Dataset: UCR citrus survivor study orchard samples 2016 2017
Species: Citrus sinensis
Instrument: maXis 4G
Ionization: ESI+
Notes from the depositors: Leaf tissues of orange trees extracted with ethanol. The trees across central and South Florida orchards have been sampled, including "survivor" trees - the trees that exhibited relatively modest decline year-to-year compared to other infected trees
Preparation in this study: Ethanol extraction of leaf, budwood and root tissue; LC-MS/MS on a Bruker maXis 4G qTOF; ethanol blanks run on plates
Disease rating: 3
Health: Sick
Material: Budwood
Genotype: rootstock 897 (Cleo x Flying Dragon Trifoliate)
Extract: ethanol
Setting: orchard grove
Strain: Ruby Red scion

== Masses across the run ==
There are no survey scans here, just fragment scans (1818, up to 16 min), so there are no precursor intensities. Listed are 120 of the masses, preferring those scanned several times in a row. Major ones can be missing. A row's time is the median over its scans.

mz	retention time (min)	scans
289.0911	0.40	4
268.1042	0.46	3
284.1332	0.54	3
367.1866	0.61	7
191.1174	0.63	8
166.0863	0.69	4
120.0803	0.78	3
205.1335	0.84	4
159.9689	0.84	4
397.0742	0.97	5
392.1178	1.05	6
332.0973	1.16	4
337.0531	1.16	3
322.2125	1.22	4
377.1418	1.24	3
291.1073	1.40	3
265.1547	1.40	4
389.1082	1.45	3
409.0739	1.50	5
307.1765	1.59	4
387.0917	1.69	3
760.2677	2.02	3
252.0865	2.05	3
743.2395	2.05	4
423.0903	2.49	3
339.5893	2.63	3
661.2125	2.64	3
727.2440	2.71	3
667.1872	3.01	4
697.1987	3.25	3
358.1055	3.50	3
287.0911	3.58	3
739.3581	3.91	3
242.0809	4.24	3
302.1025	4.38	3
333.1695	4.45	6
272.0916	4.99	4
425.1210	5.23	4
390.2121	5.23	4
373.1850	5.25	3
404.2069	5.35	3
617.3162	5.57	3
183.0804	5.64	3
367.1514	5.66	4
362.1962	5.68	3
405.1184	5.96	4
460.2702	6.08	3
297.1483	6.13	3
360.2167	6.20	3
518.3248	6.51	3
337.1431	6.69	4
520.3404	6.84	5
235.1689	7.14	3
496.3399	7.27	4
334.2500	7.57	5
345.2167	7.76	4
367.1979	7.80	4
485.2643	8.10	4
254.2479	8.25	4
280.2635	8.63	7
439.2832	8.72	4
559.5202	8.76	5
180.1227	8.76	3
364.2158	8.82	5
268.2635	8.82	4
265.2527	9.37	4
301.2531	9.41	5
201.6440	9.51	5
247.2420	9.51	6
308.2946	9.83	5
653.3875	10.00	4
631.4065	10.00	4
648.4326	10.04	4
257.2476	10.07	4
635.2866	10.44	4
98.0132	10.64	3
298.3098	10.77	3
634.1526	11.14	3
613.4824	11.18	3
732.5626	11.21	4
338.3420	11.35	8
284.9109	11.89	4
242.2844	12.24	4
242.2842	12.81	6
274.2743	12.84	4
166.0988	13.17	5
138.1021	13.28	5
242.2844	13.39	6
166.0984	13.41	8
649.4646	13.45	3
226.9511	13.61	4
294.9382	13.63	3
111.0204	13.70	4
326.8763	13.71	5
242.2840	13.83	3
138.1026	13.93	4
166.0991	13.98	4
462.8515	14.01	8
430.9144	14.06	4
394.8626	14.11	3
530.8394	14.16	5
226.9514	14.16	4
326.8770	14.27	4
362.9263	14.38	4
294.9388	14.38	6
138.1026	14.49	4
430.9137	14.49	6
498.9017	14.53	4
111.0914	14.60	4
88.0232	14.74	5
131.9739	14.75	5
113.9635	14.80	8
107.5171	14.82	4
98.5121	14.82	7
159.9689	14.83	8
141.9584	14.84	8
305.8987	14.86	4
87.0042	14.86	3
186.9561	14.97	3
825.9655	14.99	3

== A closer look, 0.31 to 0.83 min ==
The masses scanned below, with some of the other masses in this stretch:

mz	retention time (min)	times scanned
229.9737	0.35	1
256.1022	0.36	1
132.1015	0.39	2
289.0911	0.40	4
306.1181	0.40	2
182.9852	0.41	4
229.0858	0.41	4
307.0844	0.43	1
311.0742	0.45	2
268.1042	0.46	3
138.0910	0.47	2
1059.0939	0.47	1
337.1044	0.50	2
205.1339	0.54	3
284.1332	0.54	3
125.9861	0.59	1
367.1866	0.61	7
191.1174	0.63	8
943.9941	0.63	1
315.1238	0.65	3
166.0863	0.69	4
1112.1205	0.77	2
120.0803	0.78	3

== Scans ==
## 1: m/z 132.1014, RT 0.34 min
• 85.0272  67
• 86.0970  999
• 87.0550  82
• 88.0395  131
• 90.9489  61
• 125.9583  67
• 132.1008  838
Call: Likely formula C6H13NO2 ([M+H]+, ion C6H14NO2+). Class: Carboxylic acids and derivatives.
Structure candidates for C6H13NO2 [M+H]+, most likely first:
Leucine, CC(C)CC(N)C(=O)O, p=47%
2-(propylamino)propanoic acid, CCCNC(C)C(=O)O, p=4%
2-(propan-2-ylamino)propanoic acid, CC(C)NC(C)C(=O)O, p=4%
not listed, p=45%
Peak formulas, by exact mass:
86.0970 = C5H12N+ (loss of CH2O2)
88.0395 = C3H6NO2+ (loss of C3H8)
132.1008 = precursor

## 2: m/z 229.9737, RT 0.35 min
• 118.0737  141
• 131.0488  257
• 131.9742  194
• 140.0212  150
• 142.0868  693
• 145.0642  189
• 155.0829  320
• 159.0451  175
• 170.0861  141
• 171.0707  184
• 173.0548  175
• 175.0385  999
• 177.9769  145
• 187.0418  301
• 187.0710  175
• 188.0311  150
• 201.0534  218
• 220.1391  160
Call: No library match. Formula: undetermined.

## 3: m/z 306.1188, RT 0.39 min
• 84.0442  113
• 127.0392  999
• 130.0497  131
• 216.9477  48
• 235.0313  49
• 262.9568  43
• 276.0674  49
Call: Ion formula probably C12H20NO8+. Another ion of the same compound would help confirm this.
Peak formulas, by exact mass:
127.0392 = C6H7O3+

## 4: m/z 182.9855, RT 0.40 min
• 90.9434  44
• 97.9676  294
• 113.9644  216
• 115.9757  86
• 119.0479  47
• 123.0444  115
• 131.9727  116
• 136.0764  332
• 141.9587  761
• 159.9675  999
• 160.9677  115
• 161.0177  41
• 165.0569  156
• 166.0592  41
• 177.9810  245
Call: Reads as inorganic or metal-containing ion.

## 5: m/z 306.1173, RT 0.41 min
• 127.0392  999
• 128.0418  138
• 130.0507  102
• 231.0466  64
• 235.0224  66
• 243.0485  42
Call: Ion formula probably C12H20NO8+.
Peak formulas, by exact mass:
127.0392 = C6H7O3+
130.0507 = C5H8NO3+

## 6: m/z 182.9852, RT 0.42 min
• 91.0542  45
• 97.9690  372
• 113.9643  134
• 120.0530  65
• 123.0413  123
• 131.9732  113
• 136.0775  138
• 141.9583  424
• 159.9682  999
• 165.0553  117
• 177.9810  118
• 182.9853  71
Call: Reads as inorganic or metal-containing ion.

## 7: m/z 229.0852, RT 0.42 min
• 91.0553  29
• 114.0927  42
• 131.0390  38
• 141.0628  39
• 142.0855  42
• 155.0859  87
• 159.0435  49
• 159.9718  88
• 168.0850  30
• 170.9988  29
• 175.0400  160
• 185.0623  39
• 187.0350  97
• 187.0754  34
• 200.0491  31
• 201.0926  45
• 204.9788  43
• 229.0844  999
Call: Ion formula probably C14H13O3+.

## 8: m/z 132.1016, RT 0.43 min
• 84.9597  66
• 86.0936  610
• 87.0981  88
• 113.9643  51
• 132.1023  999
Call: Ion formula C6H14NO2+; adduct and structure open. A better scan would help confirm this.

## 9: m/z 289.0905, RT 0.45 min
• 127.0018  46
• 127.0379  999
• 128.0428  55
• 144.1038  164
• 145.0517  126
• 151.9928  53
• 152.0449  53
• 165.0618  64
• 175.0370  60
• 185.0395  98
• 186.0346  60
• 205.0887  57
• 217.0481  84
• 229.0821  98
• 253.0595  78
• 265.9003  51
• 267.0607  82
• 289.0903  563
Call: Ion formula C12H17O8+; adduct and structure open. A better scan would help confirm this.
Peak formulas, by exact mass:
127.0018 = C5H3O4+
127.0379 = C6H7O3+
289.0903 = precursor

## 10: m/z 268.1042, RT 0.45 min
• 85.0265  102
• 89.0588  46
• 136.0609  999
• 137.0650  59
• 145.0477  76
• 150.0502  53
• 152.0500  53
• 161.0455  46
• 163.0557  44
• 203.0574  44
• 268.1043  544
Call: Tentatively Adenosine, Nc1ncnc2c1ncn2C1OC(CO)C(O)C1O or a related isomer (C10H13N5O4, [M+H]+). Class: Purine nucleosides.
Structure candidates for C10H13N5O4 [M+H]+, most likely first:
Adenosine, Nc1ncnc2c1ncn2C1OC(CO)C(O)C1O, p=29%
2-(hydroxymethyl)-5-(2-imino-1H-purin-9-yl)oxolane-3,4-diol, N=c1nc2c(c[nH]1)ncn2C1OC(CO)C(O)C1O, p=4%
2-(6-aminopurin-9-yl)-2-(hydroxymethyl)oxolane-3,4-diol, Nc1ncnc2c1ncn2C1(CO)OCC(O)C1O, p=4%
not listed, p=63%
Peak formulas, by exact mass:
89.0588 = C4H9O2+
136.0609 = C5H6N5+
150.0502 = C3H8N3O4+
161.0455 = C7H5N4O+
268.1043 = precursor

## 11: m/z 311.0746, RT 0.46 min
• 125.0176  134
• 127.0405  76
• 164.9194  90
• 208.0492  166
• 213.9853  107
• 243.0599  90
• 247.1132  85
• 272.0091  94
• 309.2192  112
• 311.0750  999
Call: Ion formula probably C12H16NaO8+. Another ion of the same compound would help confirm this.

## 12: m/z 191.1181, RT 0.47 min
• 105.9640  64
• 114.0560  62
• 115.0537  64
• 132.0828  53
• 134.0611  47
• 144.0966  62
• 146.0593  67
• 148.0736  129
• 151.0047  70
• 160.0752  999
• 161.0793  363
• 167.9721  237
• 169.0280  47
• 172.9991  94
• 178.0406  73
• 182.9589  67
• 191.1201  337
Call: Likely formula C11H14N2O ([M+H]+, ion C11H15N2O+). Class: Indoles and derivatives. A better scan would help confirm this.
Structure candidates for C11H14N2O [M+H]+, most likely first:
N-Methylserotonin, CNCCc1c[nH]c2ccc(O)cc12, p=22%
Norpsilocin, CNCCc1c[nH]c2cccc(O)c12, p=6%
alline, CN1CCC2(O)c3ccccc3NC12, p=4%
not listed, p=68%
Peak formulas, by exact mass:
115.0537 = C9H7+ (loss of C2H8N2O)
146.0593 = C9H8NO+ (loss of C2H7N)
160.0752 = C10H10NO+ (loss of CH5N)

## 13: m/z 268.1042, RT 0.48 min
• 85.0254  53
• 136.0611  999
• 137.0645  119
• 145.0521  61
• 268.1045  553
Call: Likely formula C10H13N5O4 ([M+H]+, ion C10H14N5O4+). A better scan would help confirm this.
Structure candidates for C10H13N5O4 [M+H]+, most likely first:
Adenosine, Nc1ncnc2c1ncn2C1OC(CO)C(O)C1O, p=14%
2-(hydroxymethyl)-5-(2-imino-1H-purin-9-yl)oxolane-3,4-diol, N=c1nc2c(c[nH]1)ncn2C1OC(CO)C(O)C1O, p=5%
2-(6-aminopurin-9-yl)-5-(hydroxymethyl)oxolane-2,3-diol, Nc1ncnc2c1ncn2C1(O)OC(CO)CC1O, p=3%
not listed, p=78%
Peak formulas, by exact mass:
136.0611 = C5H6N5+
268.1045 = precursor

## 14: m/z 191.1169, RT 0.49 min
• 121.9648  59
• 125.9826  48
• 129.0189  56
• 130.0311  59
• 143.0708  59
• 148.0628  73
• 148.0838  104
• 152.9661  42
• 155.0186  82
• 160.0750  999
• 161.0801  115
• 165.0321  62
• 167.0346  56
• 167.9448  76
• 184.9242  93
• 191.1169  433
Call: Likely formula C11H14N2O ([M+H]+, ion C11H15N2O+). Class: Indoles and derivatives. A better scan would help confirm this.
Structure candidates for C11H14N2O [M+H]+, most likely first:
N-Methylserotonin, CNCCc1c[nH]c2ccc(O)cc12, p=20%
Norpsilocin, CNCCc1c[nH]c2cccc(O)c12, p=6%
alline, CN1CCC2(O)c3ccccc3NC12, p=4%
not listed, p=70%
Peak formulas, by exact mass:
160.0750 = C10H10NO+ (loss of CH5N)
191.1169 = precursor

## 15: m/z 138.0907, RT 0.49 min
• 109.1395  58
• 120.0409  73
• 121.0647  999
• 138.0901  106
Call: Ion formula probably C8H12NO+. A better scan would help confirm this.
Peak formulas, by exact mass:
121.0647 = C8H9O+ (loss of NH3)
138.0901 = precursor

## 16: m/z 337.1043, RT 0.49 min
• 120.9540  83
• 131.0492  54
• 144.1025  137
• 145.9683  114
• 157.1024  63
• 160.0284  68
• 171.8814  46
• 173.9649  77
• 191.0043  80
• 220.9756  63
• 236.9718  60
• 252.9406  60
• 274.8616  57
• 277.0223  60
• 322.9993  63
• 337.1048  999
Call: Ion formula probably C18H18NaO5+. Another ion of the same compound would help confirm this.

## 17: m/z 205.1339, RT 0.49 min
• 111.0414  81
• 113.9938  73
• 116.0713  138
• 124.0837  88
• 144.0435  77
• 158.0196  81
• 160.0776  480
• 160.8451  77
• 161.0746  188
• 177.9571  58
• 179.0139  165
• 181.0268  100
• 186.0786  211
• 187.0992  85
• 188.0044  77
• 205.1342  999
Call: Ion formula C12H17N2O+; adduct and structure open. A better scan would help confirm this. Much of the strong signal is not assigned to this ion.

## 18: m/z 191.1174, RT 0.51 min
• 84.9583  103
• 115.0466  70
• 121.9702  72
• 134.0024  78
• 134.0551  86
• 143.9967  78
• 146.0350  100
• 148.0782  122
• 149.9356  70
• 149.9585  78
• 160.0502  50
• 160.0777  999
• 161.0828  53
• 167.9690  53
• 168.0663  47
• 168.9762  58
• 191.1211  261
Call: Ion formula C11H15N2O+; adduct and structure open. A better scan would help confirm this. Much of the strong signal is not assigned to this ion.

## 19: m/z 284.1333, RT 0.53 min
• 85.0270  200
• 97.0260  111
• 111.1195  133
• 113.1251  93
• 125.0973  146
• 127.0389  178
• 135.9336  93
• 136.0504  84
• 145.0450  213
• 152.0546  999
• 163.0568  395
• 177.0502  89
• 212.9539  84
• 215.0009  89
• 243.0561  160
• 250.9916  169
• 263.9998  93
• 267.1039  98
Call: Ion formula probably C10H22NO8+. A better scan would help confirm this.

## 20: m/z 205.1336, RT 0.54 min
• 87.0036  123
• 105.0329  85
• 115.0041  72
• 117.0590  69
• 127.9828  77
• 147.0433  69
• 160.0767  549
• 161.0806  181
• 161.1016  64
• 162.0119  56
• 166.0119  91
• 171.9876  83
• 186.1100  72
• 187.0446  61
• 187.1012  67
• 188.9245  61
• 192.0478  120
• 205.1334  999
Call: Ion formula C12H17N2O+; adduct and structure open. A better scan would help confirm this.

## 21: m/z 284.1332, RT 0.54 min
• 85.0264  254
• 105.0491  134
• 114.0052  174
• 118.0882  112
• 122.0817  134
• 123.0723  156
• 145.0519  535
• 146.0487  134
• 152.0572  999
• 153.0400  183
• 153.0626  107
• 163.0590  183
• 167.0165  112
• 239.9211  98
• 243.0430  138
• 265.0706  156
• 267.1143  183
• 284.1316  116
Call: Ion formula probably C10H22NO8+. A better scan would help confirm this. Much of the strong signal is not assigned to this ion.

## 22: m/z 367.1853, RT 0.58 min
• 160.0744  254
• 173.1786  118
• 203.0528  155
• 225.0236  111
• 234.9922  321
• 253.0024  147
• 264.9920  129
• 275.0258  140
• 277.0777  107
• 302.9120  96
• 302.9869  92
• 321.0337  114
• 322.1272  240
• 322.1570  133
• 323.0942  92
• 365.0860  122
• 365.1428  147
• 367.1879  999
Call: Ion formula probably C18H27N2O6+. A better scan would help confirm this.

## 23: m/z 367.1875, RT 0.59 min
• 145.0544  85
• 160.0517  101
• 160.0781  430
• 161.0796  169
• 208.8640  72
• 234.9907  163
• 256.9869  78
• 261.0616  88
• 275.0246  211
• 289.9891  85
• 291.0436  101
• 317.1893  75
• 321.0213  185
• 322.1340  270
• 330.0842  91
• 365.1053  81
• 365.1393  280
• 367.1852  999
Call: Ion formula probably C18H27N2O6+. A better scan would help confirm this. Much of the strong signal is not assigned to this ion.

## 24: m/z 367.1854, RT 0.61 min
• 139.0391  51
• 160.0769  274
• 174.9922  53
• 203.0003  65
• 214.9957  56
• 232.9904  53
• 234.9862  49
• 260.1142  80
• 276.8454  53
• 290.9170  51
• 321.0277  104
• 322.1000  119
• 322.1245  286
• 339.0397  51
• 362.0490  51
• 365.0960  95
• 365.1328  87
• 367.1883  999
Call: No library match. Formula: undetermined. By mass alone: 139.0391 C7H7O3+.

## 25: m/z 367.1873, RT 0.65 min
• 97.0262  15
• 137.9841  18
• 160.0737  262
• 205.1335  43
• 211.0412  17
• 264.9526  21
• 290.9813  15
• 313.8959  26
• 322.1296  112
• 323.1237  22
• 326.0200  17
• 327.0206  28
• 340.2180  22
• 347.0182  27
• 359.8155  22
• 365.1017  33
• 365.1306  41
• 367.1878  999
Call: Likely formula C18H26N2O6 ([M+H]+, ion C18H27N2O6+). A better scan would help confirm this.
Structure candidates for C18H26N2O6 [M+H]+, most likely first:
CN(C)CCc1c[nH]c2ccc(OC3OC(CO)C(O)C(O)C3O)cc12, p=48%
CN(C)CCc1c[nH]c2cc(OC3OC(CO)C(O)C(O)C3O)ccc12, p=17%
not listed, p=35%
Peak formulas, by exact mass:
205.1335 = C12H17N2O+
323.1237 = C15H19N2O6+ (loss of C3H8)
367.1878 = precursor

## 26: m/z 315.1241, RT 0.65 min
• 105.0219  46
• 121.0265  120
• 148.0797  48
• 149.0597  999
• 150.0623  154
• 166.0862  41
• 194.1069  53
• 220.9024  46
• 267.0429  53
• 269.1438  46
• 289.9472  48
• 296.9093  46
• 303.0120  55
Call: Ion formula probably C18H19O5+. A better scan would help confirm this.
Structure candidates for C18H18O5 [M+H]+, most likely first:
Diethylene glycol dibenzoate, O=C(OCCOCCOC(=O)c1ccccc1)c1ccccc1, p=10%
not listed, p=90%
Peak formulas, by exact mass:
149.0597 = C9H9O2+

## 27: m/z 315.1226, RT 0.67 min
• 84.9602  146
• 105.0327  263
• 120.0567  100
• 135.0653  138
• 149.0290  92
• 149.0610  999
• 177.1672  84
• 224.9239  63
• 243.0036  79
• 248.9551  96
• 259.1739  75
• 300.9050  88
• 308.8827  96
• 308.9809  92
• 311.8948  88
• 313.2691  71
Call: Ion formula probably C18H19O5+.

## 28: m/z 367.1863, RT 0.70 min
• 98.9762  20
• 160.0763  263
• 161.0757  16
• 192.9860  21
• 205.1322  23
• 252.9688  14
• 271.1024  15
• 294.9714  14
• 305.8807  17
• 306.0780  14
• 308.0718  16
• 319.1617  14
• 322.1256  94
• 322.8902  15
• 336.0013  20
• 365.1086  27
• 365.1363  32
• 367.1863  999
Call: Likely formula C18H26N2O6 ([M+H]+, ion C18H27N2O6+). A better scan would help confirm this.
Structure candidates for C18H26N2O6 [M+H]+, most likely first:
CN(C)CCc1c[nH]c2ccc(OC3OC(CO)C(O)C(O)C3O)cc12, p=40%
CN(C)CCc1c[nH]c2cc(OC3OC(CO)C(O)C(O)C3O)ccc12, p=15%
CN(C)CCc1c[nH]c2cccc(OC3(CO)OC(CO)C(O)C3O)c12, p=4%
not listed, p=41%
Peak formulas, by exact mass:
160.0763 = C10H10NO+
367.1863 = precursor

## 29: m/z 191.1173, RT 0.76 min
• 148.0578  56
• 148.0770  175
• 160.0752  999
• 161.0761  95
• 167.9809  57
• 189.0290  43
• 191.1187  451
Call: Likely formula C11H14N2O ([M+H]+, ion C11H15N2O+). Class: Indoles and derivatives. A better scan would help confirm this.
Structure candidates for C11H14N2O [M+H]+, most likely first:
N-Methylserotonin, CNCCc1c[nH]c2ccc(O)cc12, p=22%
Norpsilocin, CNCCc1c[nH]c2cccc(O)c12, p=6%
alline, CN1CCC2(O)c3ccccc3NC12, p=4%
not listed, p=68%
Peak formulas, by exact mass:
160.0752 = C10H10NO+ (loss of CH5N)
191.1187 = precursor

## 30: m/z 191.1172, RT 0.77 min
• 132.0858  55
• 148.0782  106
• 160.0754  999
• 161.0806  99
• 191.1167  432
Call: Likely formula C11H14N2O ([M+H]+, ion C11H15N2O+). Class: Indoles and derivatives. A better scan would help confirm this.
Structure candidates for C11H14N2O [M+H]+, most likely first:
N-Methylserotonin, CNCCc1c[nH]c2ccc(O)cc12, p=20%
Norpsilocin, CNCCc1c[nH]c2cccc(O)c12, p=6%
alline, CN1CCC2(O)c3ccccc3NC12, p=4%
not listed, p=70%
Peak formulas, by exact mass:
160.0754 = C10H10NO+ (loss of CH5N)
191.1167 = precursor

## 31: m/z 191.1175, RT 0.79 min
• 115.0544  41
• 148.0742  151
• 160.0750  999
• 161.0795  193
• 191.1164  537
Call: Likely formula C11H14N2O ([M+H]+, ion C11H15N2O+). Class: Indoles and derivatives. A better scan would help confirm this.
Structure candidates for C11H14N2O [M+H]+, most likely first:
N-Methylserotonin, CNCCc1c[nH]c2ccc(O)cc12, p=22%
Norpsilocin, CNCCc1c[nH]c2cccc(O)c12, p=6%
alline, CN1CCC2(O)c3ccccc3NC12, p=4%
not listed, p=68%
Peak formulas, by exact mass:
115.0544 = C9H7+ (loss of C2H8N2O)
160.0750 = C10H10NO+ (loss of CH5N)
191.1164 = precursor

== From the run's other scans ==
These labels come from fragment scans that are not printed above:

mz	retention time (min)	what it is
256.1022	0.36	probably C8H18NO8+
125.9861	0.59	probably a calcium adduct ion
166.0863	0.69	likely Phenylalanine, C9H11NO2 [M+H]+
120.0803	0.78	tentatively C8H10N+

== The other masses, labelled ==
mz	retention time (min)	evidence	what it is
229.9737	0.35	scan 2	not assigned
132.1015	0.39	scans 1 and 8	probably C6H13NO2 [M+H]+
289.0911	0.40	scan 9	probably C12H17O8+
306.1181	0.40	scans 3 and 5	tentatively C12H20NO8+
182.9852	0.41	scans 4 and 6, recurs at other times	probably an inorganic or metal-containing ion (perhaps background, or a peak's tail)
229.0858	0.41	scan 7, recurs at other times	tentatively C14H13O3+ (perhaps background, or a peak's tail)
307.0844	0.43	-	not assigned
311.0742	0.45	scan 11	tentatively C12H16NaO8+
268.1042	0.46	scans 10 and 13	tentatively Adenosine or an isomer, C10H13N5O4 [M+H]+
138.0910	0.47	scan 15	tentatively C8H12NO+
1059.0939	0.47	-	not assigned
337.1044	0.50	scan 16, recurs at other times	tentatively C18H18NaO5+ (perhaps background, or a peak's tail)
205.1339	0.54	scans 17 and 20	probably C12H17N2O+ (the spectrum may be mixed)
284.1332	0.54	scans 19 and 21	tentatively C10H22NO8+
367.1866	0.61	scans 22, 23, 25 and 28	probably C18H26N2O6 [M+H]+
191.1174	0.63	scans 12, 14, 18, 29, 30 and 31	probably C11H14N2O [M+H]+
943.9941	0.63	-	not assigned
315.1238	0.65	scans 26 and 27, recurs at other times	tentatively C18H19O5+ (perhaps background, or a peak's tail)
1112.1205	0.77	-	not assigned